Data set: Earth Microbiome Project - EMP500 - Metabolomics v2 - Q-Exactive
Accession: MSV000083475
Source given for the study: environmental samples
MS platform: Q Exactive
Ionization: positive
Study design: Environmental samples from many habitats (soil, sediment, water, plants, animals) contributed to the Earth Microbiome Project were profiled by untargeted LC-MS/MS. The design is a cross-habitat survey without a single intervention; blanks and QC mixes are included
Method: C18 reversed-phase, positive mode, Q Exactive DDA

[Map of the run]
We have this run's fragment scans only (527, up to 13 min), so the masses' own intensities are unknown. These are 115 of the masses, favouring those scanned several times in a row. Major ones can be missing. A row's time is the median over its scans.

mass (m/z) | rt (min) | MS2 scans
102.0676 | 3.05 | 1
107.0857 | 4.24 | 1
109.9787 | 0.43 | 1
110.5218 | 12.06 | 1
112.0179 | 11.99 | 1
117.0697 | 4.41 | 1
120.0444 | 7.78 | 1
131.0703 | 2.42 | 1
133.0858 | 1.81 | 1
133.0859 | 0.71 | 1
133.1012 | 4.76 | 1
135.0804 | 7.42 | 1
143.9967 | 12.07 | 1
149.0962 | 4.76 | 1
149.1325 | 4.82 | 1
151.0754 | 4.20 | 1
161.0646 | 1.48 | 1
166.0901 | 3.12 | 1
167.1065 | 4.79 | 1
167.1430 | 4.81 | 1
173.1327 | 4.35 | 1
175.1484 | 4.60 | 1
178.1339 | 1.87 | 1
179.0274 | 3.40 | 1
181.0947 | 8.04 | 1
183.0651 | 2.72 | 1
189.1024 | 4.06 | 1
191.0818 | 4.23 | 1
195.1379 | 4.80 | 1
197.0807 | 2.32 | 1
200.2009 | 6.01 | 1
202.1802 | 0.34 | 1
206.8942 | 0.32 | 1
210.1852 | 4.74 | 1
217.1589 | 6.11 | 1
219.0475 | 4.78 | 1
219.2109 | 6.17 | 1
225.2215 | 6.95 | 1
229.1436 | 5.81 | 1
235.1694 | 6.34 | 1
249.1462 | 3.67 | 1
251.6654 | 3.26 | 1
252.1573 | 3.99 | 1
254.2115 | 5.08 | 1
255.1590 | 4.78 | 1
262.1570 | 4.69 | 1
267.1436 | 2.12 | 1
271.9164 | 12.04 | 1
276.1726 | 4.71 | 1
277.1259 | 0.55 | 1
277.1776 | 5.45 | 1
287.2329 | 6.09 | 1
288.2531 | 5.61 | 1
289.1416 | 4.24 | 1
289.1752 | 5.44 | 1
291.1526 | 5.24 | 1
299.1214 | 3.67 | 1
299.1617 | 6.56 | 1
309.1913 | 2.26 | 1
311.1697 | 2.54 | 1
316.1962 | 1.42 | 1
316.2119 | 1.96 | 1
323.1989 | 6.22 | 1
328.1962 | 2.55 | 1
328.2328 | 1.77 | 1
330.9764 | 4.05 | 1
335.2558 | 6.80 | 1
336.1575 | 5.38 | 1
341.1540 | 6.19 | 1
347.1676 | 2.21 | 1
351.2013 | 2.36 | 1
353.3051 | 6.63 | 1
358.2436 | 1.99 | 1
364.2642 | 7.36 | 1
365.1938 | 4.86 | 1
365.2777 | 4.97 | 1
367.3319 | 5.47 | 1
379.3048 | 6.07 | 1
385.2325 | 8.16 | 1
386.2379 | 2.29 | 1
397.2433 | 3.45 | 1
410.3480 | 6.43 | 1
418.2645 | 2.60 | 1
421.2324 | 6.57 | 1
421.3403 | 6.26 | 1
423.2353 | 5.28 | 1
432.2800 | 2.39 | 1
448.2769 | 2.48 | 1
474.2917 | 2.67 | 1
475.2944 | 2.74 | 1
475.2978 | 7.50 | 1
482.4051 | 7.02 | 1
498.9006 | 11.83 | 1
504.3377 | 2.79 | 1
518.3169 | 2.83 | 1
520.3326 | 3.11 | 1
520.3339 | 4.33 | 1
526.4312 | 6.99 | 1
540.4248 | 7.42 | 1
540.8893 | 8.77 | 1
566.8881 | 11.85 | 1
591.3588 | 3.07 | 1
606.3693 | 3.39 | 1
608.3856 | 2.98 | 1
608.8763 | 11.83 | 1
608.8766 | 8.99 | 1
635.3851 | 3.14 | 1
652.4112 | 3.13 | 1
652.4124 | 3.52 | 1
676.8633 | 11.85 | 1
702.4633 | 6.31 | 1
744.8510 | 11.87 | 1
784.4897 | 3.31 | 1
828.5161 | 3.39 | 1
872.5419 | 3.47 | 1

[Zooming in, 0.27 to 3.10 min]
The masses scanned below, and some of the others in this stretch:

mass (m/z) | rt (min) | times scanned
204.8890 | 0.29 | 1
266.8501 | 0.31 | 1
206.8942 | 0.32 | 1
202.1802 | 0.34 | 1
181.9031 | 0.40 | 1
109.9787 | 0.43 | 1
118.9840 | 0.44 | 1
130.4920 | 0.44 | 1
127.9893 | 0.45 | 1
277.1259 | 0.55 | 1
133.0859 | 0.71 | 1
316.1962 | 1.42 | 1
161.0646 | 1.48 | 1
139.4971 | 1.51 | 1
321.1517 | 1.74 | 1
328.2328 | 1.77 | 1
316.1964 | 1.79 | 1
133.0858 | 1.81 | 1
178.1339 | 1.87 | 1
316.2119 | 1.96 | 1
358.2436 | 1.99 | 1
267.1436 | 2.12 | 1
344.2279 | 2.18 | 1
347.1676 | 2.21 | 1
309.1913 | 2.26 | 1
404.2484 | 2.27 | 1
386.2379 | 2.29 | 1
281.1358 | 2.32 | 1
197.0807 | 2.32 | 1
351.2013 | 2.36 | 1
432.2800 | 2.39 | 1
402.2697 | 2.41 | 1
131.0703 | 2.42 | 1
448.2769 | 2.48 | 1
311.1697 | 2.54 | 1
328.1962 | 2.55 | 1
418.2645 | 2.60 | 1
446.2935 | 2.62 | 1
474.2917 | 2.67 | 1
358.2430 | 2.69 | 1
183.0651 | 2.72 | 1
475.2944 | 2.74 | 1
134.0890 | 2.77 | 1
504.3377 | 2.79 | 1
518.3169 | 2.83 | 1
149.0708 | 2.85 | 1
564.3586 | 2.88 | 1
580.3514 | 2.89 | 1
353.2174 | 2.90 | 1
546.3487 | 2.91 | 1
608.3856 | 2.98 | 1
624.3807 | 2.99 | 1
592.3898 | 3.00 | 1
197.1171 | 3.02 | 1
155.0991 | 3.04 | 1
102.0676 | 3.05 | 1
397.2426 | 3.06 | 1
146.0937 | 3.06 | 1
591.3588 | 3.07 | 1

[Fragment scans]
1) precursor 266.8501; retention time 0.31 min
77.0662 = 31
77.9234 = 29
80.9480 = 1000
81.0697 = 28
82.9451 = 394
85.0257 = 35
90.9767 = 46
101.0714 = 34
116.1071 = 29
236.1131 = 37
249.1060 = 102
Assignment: Reads as inorganic or metal-containing ion. Estimated probability 0.80.

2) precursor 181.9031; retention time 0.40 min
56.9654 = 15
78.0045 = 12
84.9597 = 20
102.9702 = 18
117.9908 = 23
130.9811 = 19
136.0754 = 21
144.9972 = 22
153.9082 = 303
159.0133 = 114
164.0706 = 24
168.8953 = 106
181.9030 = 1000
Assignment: Losses from the precursor: CO to 153.9082. No confident formula. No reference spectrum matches.

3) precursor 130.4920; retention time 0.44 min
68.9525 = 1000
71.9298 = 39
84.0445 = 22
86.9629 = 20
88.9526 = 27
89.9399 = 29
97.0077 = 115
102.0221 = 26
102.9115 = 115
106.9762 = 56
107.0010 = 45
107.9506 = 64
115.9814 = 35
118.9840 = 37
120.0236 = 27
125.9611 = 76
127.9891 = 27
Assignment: Reads as inorganic or metal-containing ion. Estimated probability 0.80.

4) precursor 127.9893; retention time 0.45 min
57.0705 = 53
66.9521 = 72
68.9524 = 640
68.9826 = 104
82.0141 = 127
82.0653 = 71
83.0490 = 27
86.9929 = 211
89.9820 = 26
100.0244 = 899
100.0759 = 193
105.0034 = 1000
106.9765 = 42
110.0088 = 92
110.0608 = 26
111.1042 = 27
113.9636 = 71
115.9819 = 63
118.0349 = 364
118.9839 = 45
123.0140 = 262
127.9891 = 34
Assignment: No confident formula. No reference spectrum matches.

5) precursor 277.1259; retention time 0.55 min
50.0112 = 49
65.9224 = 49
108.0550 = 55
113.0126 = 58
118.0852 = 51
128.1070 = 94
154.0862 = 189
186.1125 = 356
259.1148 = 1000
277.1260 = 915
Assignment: Losses from the precursor: H2O to 259.1148. C10H22NaO7+; most likely C10H22O7 as [M+Na]+. No structure assigned. Estimated probability 0.86.

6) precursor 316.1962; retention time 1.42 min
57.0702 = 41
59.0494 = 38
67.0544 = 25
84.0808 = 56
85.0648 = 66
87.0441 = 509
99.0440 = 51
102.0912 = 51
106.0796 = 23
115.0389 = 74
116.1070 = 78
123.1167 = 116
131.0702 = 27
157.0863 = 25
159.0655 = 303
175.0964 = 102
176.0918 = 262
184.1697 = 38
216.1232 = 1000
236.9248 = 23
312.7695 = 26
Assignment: Low-mass fragments fit 116.1070 C6H14NO+, 115.0389 C5H7O3+, 87.0441 C4H7O2+, 85.0648 C5H9O+, 84.0808 C5H10N+. No confident formula. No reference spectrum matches.

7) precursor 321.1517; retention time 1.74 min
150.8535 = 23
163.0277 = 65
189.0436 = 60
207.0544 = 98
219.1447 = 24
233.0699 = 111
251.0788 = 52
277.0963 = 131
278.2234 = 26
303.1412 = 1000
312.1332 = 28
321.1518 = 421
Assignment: Losses from the precursor: H2O to 303.1412. Tentative formulas, best first: C18H25O3S+, score 0.08. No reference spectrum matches.

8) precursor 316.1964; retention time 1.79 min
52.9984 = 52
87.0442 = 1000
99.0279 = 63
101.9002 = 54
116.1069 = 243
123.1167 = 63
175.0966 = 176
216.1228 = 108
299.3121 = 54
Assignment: Low-mass fragments fit 116.1069 C6H14NO+, 87.0442 C4H7O2+. No confident formula. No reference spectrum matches.

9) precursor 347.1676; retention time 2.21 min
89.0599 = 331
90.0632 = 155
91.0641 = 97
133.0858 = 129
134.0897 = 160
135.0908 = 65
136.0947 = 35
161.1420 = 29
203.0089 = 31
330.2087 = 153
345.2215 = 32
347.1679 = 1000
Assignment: Low-mass fragments fit 133.0858 C6H13O3+, 89.0599 C4H9O2+. Possible markers: 133.0858 (polyethylene glycol unit), 89.0599 (polyethylene glycol unit). No confident formula. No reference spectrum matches.

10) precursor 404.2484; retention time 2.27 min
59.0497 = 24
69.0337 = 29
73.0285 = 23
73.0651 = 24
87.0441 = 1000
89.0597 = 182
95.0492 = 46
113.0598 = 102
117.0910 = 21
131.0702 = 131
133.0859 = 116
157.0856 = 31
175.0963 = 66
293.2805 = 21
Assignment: Ion formula probably C16H38NO10+. Another ion of the same compound would help confirm this. Estimated probability 0.57.

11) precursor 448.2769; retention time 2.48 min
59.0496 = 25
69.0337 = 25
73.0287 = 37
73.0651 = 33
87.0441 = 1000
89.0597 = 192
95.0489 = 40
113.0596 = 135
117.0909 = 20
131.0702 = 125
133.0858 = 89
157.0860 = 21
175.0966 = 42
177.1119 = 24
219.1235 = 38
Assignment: Assigned product ions: 89.0597 C4H9O2+, 87.0441 C4H7O2+. Ion formula probably C18H42NO11+. Estimated probability 0.66.

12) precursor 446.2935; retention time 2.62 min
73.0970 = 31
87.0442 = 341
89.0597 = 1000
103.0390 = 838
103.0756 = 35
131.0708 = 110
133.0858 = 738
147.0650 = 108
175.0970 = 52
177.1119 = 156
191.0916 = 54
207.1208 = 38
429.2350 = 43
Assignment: Tentative formulas, best first: C23H44NO5S+, score 0.89. Top candidate: [M+H]+ of C23H43NO5S. Under C23H44NO5S+: assigned product ions: 103.0390 C4H7O3+, 87.0442 C4H7O2+. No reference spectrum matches.

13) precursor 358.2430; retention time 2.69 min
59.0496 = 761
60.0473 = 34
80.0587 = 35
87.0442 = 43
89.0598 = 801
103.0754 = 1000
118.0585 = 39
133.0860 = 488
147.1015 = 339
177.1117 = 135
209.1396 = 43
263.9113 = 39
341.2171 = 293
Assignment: Losses from the precursor: NH3 to 341.2171. Assigned ions: 133.0860 C6H13O3+, 103.0754 C5H11O2+, 89.0598 C4H9O2+, 59.0496 C3H7O+. [M+NH4]+ of C15H32O8, probably COCCOCCOCCOCCOCCOCCOCCO. Estimated probability 0.79. Likely class: Organooxygen compounds.
Structure candidates for C15H32O8 [M+NH4]+, most likely first: COCCOCCOCCOCCOCCOCCOCCO 79%; not listed 21%

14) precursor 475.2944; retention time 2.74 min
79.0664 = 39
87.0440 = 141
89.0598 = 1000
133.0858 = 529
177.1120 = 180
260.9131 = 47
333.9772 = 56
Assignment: C20H44NO11+; most likely C20H40O11 as [M+NH4]+. No structure assigned. Estimated probability 0.91. Likely class: Organooxygen compounds. What was isolated is the M+1 isotope of that ion.

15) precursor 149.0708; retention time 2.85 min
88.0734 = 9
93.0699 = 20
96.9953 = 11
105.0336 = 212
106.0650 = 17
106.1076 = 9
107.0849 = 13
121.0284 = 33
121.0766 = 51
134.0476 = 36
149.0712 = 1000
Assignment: C8H9N2O+; most likely C8H8N2O as [M+H]+. No structure assigned. Estimated probability 0.91.
Structure candidates for C8H8N2O [M+H]+, most likely first: 5-methyl-1,3-dihydrobenzimidazol-2-one, Cc1ccc2[nH]c(=O)[nH]c2c1 28%; 4-methyl-1,3-dihydrobenzimidazol-2-one, Cc1cccc2[nH]c(=O)[nH]c12 5%; not listed 67%

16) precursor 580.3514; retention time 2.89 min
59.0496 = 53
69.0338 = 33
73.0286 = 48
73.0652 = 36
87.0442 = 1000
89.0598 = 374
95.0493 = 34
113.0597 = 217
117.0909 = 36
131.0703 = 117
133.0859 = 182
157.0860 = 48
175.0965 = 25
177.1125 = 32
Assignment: Peaks explained: 133.0859 C6H13O3+, 131.0703 C6H11O3+, 113.0597 C6H9O2+, 89.0598 C4H9O2+, 87.0442 C4H7O2+, 59.0496 C3H7O+. Ion formula probably C24H54NO14+. Estimated probability 0.66. Likely class: Organooxygen compounds.
Structure candidates for C24H50O14 [M+NH4]+, most likely first: OCCOCCOCCOCCOCCOCCOCCOCCOCCOCCOCCOCCOO 20%; OCCOCCOCCOCCOCCOCCOOCCOCCOCCOCCOCCOCCO 4%; not listed 76%

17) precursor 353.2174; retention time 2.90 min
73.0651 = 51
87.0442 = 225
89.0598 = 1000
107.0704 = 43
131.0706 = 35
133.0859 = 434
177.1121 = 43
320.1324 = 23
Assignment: Fragment formulas: 177.1121 C8H17O4+, 133.0859 C6H13O3+, 107.0704 C4H11O3+, 89.0598 C4H9O2+, 87.0442 C4H7O2+, 73.0651 C4H9O+. The ion is C16H33O8+. Estimated probability 1.00.
Structure candidates, most likely first: Octaethylene glycol, OCCOCCOCCOCCOCCOCCOCCOCCO as [M+H-H2O]+ 40%; 1,4,7,10,13,16,19,22-octaoxacyclotetracosane, C1COCCOCCOCCOCCOCCOCCOCCO1 as [M+H]+ 39%; not listed 21%

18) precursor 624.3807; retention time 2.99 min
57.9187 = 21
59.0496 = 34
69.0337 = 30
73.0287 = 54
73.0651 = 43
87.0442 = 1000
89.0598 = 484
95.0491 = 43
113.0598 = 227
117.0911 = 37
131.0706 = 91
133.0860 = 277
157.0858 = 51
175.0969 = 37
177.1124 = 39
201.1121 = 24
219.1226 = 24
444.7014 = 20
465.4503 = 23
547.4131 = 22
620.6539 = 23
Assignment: Low-mass fragments fit 133.0860 C6H13O3+, 131.0706 C6H11O3+, 113.0598 C6H9O2+, 89.0598 C4H9O2+, 87.0442 C4H7O2+. Possible markers: 133.0860 (polyethylene glycol unit), 89.0598 (polyethylene glycol unit). No confident formula. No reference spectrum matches.

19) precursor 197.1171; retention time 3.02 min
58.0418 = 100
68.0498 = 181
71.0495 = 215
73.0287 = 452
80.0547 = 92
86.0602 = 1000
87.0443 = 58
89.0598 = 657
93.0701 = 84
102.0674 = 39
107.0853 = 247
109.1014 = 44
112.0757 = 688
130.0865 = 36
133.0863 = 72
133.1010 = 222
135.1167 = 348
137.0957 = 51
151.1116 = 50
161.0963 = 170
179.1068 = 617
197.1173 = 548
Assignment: Losses from the precursor: H2O to 179.1068, 2 H2O to 161.0963, CH2O2 + H2O to 133.1010. The ion is C11H17O3+. Estimated probability 0.93.

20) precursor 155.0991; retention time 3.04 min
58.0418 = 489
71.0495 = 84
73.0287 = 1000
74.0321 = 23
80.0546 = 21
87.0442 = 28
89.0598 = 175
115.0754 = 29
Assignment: No confident formula. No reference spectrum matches.

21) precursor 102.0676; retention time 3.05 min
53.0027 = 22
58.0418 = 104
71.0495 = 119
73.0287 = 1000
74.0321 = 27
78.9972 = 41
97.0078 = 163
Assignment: Low-mass fragments fit 73.0287 C3H5O2+, 71.0495 C4H7O+. No confident formula. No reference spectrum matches.

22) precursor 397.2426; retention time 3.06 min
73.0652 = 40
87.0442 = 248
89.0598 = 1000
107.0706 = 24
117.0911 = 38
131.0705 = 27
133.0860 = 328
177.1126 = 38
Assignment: Fragment formulas: 133.0860 C6H13O3+, 89.0598 C4H9O2+, 87.0442 C4H7O2+. Ion formula probably C18H37O9+. Estimated probability 0.90.
Structure candidates, most likely first: Nonaethylene glycol, OCCOCCOCCOCCOCCOCCOCCOCCOCCO as [M+H-H2O]+ 29%; C=COCCOCCOCCOCCOCCOCCOCCOCCO as [M+H]+ 23%; 1,4,7,10,13,16,19,22,25-nonaoxacycloheptacosane, C1COCCOCCOCCOCCOCCOCCOCCOCCO1 as [M+H]+ 11%; CCOCCOCCOCCOCCOCCOCCOCCC(=O)OC as [M+H]+ 6%; not listed 31%

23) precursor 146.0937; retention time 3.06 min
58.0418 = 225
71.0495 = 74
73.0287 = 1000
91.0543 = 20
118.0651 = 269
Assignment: Low-mass fragments fit 73.0287 C3H5O2+, 71.0495 C4H7O+. No confident formula. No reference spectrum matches.

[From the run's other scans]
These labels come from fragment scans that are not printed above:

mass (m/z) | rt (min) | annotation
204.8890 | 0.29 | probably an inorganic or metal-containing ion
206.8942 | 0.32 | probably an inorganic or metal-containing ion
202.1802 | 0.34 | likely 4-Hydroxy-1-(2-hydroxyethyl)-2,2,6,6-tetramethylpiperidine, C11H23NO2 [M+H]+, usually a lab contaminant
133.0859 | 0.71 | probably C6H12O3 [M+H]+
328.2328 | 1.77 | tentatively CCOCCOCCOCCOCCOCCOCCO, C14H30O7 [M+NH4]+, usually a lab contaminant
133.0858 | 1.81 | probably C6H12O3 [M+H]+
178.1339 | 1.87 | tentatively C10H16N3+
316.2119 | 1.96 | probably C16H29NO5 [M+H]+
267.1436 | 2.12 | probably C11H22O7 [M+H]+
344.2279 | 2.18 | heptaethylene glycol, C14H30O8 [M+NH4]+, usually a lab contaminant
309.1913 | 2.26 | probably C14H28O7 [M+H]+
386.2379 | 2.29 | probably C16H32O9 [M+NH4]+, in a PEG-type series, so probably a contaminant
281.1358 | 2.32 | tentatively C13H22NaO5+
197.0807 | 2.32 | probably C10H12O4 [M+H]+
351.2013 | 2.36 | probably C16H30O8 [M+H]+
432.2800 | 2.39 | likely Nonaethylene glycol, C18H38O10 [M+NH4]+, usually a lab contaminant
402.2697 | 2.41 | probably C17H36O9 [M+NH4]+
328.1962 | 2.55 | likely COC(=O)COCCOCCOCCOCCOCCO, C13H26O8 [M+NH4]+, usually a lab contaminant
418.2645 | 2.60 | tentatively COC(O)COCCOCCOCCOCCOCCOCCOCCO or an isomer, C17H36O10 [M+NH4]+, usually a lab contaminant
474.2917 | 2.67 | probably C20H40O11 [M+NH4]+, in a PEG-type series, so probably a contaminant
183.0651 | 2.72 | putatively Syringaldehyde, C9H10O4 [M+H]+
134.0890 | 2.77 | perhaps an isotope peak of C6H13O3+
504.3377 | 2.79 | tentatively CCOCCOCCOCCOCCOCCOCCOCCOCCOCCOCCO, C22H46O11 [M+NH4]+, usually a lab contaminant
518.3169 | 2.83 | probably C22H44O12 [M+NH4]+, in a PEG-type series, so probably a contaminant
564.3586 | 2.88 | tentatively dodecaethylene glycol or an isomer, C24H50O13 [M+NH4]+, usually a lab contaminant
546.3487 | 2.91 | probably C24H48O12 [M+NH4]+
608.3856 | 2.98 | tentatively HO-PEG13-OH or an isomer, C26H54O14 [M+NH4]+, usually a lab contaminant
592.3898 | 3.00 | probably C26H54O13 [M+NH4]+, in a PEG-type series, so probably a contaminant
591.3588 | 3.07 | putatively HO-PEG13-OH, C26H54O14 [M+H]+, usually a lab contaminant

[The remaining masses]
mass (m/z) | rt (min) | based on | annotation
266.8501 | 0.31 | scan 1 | probably an inorganic or metal-containing ion
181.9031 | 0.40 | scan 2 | unassigned
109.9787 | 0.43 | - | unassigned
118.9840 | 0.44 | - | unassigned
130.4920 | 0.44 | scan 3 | probably an inorganic or metal-containing ion
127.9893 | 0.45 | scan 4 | unassigned
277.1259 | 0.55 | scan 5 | probably C10H22O7 [M+Na]+
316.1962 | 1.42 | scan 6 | unassigned
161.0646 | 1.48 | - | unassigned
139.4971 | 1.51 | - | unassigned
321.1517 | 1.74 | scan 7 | unassigned
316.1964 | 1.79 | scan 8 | unassigned
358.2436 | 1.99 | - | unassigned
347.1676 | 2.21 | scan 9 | unassigned
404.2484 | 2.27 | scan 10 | tentatively C16H38NO10+
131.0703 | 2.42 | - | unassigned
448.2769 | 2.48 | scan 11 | tentatively C18H42NO11+
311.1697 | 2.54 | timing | probably [M+H]+ of the molecule that gives 328.1962 (likely COC(=O)COCCOCCOCCOCCOCCO), usually a lab contaminant
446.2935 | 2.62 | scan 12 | unassigned
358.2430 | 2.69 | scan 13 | likely COCCOCCOCCOCCOCCOCCOCCO, C15H32O8 [M+NH4]+, usually a lab contaminant
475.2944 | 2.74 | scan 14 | perhaps an isotope peak of C20H44NO11+
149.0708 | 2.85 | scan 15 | probably C8H8N2O [M+H]+
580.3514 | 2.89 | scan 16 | tentatively C24H54NO14+
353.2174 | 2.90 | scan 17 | C16H33O8+, in a PEG-type series, so probably a contaminant
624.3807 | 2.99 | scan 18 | unassigned
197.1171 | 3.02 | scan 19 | C11H17O3+
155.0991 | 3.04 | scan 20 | unassigned
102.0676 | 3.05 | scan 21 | unassigned
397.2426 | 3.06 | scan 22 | tentatively C18H37O9+, in a PEG-type series, so probably a contaminant
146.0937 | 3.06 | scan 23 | unassigned

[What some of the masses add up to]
- At 2.55 min, 2 masses probably come from one molecule, likely COC(=O)COCCOCCOCCOCCOCCO (C13H26O8), usually a lab contaminant: 328.1962 [M+NH4]+ and 311.1697 [M+H]+.